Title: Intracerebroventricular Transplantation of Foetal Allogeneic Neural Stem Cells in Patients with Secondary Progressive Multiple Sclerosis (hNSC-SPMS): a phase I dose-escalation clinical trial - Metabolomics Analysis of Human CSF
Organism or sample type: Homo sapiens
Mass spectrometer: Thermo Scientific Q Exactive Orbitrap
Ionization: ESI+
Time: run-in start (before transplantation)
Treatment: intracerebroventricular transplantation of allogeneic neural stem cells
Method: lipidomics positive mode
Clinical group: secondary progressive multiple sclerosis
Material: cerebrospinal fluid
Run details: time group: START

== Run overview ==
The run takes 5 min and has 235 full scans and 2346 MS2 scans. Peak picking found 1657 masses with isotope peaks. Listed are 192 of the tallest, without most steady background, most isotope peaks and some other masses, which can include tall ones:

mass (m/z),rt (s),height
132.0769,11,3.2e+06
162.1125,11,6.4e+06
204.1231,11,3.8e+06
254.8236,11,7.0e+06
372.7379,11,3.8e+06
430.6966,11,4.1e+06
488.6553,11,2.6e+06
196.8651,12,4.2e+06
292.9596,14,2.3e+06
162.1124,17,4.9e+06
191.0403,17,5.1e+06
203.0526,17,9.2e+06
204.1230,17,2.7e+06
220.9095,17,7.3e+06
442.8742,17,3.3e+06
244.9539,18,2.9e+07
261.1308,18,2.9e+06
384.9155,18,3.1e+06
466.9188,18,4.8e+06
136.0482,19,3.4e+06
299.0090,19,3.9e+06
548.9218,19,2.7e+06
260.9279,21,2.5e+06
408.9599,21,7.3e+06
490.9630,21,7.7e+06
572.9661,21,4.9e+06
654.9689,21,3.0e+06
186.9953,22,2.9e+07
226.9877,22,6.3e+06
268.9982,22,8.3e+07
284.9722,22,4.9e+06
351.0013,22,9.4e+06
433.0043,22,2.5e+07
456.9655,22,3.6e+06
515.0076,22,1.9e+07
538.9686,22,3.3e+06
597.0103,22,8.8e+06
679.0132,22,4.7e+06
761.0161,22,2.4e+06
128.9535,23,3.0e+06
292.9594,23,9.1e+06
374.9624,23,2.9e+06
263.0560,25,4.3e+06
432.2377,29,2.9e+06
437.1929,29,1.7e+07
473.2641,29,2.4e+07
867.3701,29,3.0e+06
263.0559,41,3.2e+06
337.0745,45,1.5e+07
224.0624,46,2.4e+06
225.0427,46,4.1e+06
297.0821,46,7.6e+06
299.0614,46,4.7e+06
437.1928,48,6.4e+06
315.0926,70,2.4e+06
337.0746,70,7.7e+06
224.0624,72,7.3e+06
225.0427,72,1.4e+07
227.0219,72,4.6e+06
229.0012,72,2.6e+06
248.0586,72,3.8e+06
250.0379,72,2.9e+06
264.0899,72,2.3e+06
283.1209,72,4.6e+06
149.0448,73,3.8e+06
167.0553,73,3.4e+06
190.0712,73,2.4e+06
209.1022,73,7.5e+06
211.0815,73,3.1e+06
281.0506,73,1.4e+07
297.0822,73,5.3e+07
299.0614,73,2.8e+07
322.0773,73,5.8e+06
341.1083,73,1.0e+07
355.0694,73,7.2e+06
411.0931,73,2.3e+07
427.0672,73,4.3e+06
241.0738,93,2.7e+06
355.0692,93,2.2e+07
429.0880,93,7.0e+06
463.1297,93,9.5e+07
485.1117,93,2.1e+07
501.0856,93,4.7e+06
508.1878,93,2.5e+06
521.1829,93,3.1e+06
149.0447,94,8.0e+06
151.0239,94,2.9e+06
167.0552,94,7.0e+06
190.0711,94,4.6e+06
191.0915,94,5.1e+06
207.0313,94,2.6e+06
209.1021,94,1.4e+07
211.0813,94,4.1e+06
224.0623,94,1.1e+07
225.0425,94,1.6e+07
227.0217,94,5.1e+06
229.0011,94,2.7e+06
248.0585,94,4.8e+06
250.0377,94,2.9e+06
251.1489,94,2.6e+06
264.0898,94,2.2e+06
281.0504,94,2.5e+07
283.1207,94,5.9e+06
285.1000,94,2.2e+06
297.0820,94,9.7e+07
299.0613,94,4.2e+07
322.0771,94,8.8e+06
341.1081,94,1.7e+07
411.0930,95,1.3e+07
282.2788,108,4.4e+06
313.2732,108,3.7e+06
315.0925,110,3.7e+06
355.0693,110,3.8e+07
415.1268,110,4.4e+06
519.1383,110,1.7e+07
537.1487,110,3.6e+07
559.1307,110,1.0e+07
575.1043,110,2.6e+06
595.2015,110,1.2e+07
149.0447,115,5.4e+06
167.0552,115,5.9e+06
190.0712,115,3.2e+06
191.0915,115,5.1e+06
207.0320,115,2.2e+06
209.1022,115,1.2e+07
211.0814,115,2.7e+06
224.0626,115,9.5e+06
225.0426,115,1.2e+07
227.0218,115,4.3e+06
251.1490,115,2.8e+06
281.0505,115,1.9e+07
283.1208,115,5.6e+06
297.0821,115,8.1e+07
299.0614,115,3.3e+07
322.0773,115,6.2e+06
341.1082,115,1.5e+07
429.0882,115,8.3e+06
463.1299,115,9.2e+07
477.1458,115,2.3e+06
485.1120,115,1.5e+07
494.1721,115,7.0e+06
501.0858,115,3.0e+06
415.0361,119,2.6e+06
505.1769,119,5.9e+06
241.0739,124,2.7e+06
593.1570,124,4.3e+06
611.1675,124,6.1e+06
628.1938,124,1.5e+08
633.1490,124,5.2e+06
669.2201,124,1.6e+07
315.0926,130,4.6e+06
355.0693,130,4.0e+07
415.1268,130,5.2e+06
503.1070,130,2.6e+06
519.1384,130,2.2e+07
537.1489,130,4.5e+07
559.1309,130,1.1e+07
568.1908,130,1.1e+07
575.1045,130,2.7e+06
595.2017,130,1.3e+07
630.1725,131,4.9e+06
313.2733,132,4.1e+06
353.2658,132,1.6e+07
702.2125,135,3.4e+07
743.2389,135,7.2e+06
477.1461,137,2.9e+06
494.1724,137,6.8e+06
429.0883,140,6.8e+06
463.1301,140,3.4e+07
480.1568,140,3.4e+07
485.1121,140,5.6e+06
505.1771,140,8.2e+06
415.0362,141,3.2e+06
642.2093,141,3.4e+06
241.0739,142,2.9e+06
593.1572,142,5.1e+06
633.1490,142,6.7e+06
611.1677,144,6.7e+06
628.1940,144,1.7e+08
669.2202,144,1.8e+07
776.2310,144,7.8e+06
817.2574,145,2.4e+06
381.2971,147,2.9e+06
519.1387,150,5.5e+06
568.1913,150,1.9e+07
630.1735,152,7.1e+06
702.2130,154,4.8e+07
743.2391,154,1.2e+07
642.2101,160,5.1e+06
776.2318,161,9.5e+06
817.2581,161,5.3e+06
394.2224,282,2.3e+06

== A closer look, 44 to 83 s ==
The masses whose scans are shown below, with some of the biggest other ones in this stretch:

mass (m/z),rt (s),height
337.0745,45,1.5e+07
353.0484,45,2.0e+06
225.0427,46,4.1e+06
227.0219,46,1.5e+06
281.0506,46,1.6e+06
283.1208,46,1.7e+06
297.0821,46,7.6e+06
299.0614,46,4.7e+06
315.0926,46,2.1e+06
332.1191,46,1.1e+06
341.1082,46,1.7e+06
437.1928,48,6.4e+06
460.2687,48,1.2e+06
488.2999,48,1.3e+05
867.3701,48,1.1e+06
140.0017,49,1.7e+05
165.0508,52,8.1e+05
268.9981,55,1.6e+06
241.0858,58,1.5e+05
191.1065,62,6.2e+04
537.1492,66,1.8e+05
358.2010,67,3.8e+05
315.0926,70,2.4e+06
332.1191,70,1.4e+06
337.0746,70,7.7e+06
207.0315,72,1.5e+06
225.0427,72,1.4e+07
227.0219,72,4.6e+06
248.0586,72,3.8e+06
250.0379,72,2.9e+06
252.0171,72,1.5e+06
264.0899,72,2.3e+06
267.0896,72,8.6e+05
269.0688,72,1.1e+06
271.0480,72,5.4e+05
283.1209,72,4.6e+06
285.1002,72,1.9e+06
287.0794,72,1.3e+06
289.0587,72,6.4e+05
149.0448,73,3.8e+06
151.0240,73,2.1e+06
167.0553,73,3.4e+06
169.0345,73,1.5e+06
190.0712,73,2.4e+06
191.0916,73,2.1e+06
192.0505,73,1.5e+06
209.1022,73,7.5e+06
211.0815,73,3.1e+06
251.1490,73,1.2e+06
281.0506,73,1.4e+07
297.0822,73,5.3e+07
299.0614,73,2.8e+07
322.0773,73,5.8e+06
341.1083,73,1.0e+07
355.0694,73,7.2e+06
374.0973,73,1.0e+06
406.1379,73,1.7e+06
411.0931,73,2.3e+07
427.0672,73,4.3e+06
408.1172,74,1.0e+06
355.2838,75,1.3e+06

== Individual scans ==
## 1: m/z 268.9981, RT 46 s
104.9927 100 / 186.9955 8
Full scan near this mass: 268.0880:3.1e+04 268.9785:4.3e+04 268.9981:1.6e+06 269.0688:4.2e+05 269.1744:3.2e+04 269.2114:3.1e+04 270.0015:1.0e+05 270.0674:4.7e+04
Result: Likely salt cluster ion: C6H9O6Na4+. A better scan would help confirm this. (p = 0.95)

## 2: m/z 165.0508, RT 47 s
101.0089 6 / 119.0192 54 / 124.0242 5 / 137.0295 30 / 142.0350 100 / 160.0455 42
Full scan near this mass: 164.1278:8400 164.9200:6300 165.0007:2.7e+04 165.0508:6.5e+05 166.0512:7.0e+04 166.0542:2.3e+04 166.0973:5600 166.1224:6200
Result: Likely magnesium adduct ion: MgC6H9N2O2+. (p = 0.76)

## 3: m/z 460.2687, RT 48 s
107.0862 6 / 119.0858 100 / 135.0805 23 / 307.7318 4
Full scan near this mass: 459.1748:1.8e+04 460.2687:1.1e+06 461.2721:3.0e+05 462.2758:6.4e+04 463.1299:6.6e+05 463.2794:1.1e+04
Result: Candidate ion formulas, none certain: C26H38NO6+ 0.34.

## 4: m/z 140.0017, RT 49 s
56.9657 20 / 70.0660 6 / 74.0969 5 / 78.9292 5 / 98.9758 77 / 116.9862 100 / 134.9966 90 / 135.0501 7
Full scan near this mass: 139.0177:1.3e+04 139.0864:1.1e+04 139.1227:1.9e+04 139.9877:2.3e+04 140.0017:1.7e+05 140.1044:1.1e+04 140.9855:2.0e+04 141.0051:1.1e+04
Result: Likely inorganic or metal-containing ion. (p = 0.80)

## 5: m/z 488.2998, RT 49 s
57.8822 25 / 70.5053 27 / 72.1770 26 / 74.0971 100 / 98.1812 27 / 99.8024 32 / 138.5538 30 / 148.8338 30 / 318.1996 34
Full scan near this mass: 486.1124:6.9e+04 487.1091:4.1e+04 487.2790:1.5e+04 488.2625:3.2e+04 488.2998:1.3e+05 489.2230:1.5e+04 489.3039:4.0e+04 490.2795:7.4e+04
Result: Tentative composition C28H42NO6+. Much of the strong signal is not assigned to this ion.

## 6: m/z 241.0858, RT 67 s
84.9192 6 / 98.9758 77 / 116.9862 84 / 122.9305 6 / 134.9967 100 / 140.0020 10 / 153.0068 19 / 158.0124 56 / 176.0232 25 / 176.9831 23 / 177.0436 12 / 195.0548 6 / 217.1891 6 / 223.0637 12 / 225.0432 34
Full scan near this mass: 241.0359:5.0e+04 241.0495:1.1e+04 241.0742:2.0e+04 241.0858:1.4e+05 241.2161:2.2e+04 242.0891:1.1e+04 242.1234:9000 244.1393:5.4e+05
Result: Likely calcium adduct ion: CaC9H17N2O3+. (p = 0.76) The spectrum may be mixed.

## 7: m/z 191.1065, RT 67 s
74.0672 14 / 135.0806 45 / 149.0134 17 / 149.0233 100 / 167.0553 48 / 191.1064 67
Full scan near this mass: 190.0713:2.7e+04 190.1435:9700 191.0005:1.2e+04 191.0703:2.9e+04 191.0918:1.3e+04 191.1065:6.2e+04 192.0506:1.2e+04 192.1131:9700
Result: Ion formula C12H15O2+; adduct and structure open. This ion alone may not settle the call. Much of the strong signal is not assigned to this ion. The spectrum may be mixed.

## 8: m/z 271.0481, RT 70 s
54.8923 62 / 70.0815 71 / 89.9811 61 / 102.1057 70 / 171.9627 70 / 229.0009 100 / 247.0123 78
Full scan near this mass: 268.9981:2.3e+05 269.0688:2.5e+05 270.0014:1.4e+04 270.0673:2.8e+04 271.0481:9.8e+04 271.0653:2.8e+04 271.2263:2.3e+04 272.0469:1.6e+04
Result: Losses from the precursor: C3H6 to 229.0009. Tentative composition C11H12ClN2O4+. This ion alone may not settle the call. Much of the strong signal is not assigned to this ion.

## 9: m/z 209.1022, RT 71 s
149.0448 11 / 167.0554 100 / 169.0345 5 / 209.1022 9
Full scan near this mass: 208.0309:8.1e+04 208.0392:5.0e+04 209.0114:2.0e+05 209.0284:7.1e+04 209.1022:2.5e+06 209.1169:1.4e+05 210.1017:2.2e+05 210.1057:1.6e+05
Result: Losses from the precursor: C3H6 to 167.0554. Tentative composition C8H17O6+. (p = 0.56).
Possible structures for C8H16O6 [M+H]+ (probability): propan-2-yl (2S,3R,4R)-2,3,4,5-tetrahydroxypentanoate, CC(C)OC(=O)C(O)C(O)C(O)CO 0.19 | none of these 0.81

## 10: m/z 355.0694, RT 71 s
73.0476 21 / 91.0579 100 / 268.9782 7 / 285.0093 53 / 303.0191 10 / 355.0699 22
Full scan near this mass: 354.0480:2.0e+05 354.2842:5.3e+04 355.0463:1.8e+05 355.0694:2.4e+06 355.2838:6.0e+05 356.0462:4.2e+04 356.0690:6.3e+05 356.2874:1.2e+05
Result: Likely siloxane background ion. (p = 0.95)

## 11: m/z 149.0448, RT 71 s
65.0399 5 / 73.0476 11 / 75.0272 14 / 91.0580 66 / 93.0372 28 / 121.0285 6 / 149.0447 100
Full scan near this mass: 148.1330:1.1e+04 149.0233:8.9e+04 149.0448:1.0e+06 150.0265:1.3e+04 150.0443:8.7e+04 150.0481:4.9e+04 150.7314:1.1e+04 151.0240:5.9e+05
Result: Comes out with scan 9, whose fragments include this mass, so it may be a piece broken off in the ion source. Going by this scan only: Ion formula C5H9O5+; adduct and structure open. This ion alone may not settle the call.

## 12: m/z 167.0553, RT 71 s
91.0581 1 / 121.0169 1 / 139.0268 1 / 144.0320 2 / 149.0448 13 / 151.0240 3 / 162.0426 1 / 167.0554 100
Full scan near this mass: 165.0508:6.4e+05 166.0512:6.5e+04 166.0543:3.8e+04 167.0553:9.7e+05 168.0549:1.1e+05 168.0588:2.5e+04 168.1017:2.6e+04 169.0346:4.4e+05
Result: Appears at about the same time as scan 9, which has this ion among its fragments, so it may be a piece formed before the scan. Going by this scan only: Losses from the precursor: H2O to 149.0448. [M+H]+ of C5H10O6; best candidate, uncertain: Xylonic acid, O=C(O)C(O)C(O)C(O)CO. (p = 0.70).
Possible structures for C5H10O6 [M+H]+ (probability): Xylonic acid, O=C(O)C(O)C(O)C(O)CO 0.70 | none of these 0.30

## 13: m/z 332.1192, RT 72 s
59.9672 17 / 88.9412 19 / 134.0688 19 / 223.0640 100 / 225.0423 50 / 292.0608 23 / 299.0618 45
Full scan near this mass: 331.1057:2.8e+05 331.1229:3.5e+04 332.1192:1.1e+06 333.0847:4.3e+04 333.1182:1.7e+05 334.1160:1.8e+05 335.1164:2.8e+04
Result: Likely siloxane background ion. (p = 0.95)

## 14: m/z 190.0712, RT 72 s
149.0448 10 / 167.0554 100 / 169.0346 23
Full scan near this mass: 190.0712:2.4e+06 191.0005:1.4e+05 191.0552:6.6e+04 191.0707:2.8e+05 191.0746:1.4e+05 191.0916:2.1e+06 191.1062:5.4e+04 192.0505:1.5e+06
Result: Likely siloxane background ion. (p = 0.95)

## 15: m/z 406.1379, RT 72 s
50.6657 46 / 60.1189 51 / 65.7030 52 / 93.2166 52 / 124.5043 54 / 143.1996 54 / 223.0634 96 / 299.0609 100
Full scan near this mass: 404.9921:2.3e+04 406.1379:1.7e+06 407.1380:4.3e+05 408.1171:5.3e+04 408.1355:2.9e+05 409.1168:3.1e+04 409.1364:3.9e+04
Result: Likely siloxane background ion. (p = 0.95)

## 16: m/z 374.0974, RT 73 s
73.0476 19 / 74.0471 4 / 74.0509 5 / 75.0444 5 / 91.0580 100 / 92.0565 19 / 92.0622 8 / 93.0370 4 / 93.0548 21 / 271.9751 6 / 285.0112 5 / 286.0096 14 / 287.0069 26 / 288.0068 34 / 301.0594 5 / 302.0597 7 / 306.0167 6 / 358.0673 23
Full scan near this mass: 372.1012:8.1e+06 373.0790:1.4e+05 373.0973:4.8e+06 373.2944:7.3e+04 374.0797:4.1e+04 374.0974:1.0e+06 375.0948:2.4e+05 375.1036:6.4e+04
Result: Candidate ion formulas, none certain: C15H18F2N3O4S+ 0.60. The first would be C15H17F2N3O4S as [M+H]+. Under C15H18F2N3O4S+: assigned ions: 358.0673 C14H14F2N3O4S+, 91.0580 C4H11S+.

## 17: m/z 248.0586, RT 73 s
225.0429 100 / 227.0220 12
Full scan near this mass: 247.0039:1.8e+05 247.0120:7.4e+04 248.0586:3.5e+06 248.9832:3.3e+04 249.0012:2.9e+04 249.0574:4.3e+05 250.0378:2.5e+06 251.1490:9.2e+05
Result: Likely siloxane background ion. (p = 0.95)

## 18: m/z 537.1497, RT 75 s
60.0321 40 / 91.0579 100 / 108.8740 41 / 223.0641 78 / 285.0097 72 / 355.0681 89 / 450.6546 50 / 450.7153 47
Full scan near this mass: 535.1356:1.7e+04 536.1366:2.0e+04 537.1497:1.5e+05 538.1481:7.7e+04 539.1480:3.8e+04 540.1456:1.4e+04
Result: Likely siloxane background ion. (p = 0.95)

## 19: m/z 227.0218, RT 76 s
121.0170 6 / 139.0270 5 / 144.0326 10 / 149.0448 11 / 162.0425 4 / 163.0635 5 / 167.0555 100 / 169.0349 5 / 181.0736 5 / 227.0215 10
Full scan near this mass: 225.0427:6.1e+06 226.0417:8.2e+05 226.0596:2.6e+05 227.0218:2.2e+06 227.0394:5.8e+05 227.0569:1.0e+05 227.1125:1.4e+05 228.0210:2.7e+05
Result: Likely siloxane background ion. (p = 0.95)

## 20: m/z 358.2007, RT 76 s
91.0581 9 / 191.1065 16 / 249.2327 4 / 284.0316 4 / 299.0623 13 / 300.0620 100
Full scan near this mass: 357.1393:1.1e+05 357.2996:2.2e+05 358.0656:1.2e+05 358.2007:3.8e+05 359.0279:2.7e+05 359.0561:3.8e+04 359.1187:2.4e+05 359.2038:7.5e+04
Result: Tentative composition C21H28NO4+. Much of the strong signal is not assigned to this ion.

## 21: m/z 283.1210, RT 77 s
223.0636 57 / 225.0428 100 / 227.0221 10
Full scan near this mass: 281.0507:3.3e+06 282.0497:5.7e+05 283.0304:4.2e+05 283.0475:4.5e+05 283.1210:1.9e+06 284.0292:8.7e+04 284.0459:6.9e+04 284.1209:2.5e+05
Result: Likely siloxane background ion. (p = 0.95)

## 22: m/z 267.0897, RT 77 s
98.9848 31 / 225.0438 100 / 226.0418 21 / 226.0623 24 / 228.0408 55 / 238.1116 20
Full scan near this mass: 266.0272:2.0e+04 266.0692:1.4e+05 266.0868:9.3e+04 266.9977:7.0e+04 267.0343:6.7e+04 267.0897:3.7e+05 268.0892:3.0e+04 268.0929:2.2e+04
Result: Likely siloxane background ion. (p = 0.95)

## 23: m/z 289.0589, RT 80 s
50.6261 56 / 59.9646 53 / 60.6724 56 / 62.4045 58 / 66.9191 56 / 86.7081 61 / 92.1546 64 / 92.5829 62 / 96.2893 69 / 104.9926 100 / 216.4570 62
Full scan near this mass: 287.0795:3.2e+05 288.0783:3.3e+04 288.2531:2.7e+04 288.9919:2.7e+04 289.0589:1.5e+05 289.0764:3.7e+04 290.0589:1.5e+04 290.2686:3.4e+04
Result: Tentative composition C11H14ClN2O5+. A better scan would help confirm this. Much of the strong signal is not assigned to this ion.

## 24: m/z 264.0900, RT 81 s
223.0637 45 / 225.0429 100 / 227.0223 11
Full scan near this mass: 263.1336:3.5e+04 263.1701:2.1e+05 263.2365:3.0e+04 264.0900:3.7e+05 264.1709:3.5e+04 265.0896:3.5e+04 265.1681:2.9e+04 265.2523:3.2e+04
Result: Likely siloxane background ion. (p = 0.95)

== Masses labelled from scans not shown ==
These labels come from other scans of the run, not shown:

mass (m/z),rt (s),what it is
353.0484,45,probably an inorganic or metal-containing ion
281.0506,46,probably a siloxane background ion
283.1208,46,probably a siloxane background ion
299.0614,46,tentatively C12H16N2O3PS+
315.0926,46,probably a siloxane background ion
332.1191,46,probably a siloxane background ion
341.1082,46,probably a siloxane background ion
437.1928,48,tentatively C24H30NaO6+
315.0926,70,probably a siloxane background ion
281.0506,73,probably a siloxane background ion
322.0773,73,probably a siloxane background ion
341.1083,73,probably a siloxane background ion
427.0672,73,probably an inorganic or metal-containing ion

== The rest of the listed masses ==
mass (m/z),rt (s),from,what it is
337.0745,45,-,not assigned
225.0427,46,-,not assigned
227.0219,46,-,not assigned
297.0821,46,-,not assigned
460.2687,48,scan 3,not assigned
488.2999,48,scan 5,tentatively C28H42NO6+ (the spectrum may be mixed)
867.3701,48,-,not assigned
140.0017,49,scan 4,probably an inorganic or metal-containing ion
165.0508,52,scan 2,probably a magnesium adduct ion
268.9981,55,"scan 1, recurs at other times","probably a salt cluster ion (perhaps background, or a peak's tail)"
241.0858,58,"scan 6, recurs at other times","probably a calcium adduct ion (perhaps background, or a peak's tail)"
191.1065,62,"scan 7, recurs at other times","probably C12H15O2+ (the spectrum may be mixed) (perhaps background, or a peak's tail)"
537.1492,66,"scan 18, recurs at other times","probably a siloxane background ion (perhaps background, or a peak's tail)"
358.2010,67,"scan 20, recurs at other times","tentatively C21H28NO4+ (the spectrum may be mixed) (perhaps background, or a peak's tail)"
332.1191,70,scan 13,probably a siloxane background ion
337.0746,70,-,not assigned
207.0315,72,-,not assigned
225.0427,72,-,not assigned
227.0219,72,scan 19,probably a siloxane background ion
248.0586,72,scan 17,probably a siloxane background ion
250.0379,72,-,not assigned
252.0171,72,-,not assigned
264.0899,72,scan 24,probably a siloxane background ion
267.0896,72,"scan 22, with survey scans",probably an isotope peak of 264.0899
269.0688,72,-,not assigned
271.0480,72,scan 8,tentatively C11H12ClN2O4+ (the spectrum may be mixed)
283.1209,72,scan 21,probably a siloxane background ion
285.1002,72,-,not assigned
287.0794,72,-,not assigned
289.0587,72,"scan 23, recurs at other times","tentatively C11H14ClN2O5+ (the spectrum may be mixed) (perhaps background, or a peak's tail)"
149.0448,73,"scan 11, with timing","C5H9O5+, probably an in-source fragment of the molecule that gives 167.0553 (tentatively Xylonic acid)"
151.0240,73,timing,probably an in-source fragment of the molecule that gives 167.0553 (tentatively Xylonic acid)
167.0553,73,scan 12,"tentatively Xylonic acid, C5H10O6 [M+H]+"
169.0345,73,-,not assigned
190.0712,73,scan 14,probably a siloxane background ion
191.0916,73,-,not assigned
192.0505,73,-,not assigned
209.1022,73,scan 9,tentatively C8H17O6+
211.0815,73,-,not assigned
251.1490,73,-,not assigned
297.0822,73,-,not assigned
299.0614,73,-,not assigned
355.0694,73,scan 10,probably a siloxane background ion
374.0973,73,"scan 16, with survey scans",probably an isotope peak of 371.1008
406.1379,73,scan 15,probably a siloxane background ion
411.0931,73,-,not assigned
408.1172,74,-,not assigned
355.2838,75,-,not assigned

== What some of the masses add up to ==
- At 73 s, 3 masses probably come from one molecule, tentatively Xylonic acid (C5H10O6): 167.0553 [M+H]+, 149.0448 fragment and 151.0240 fragment.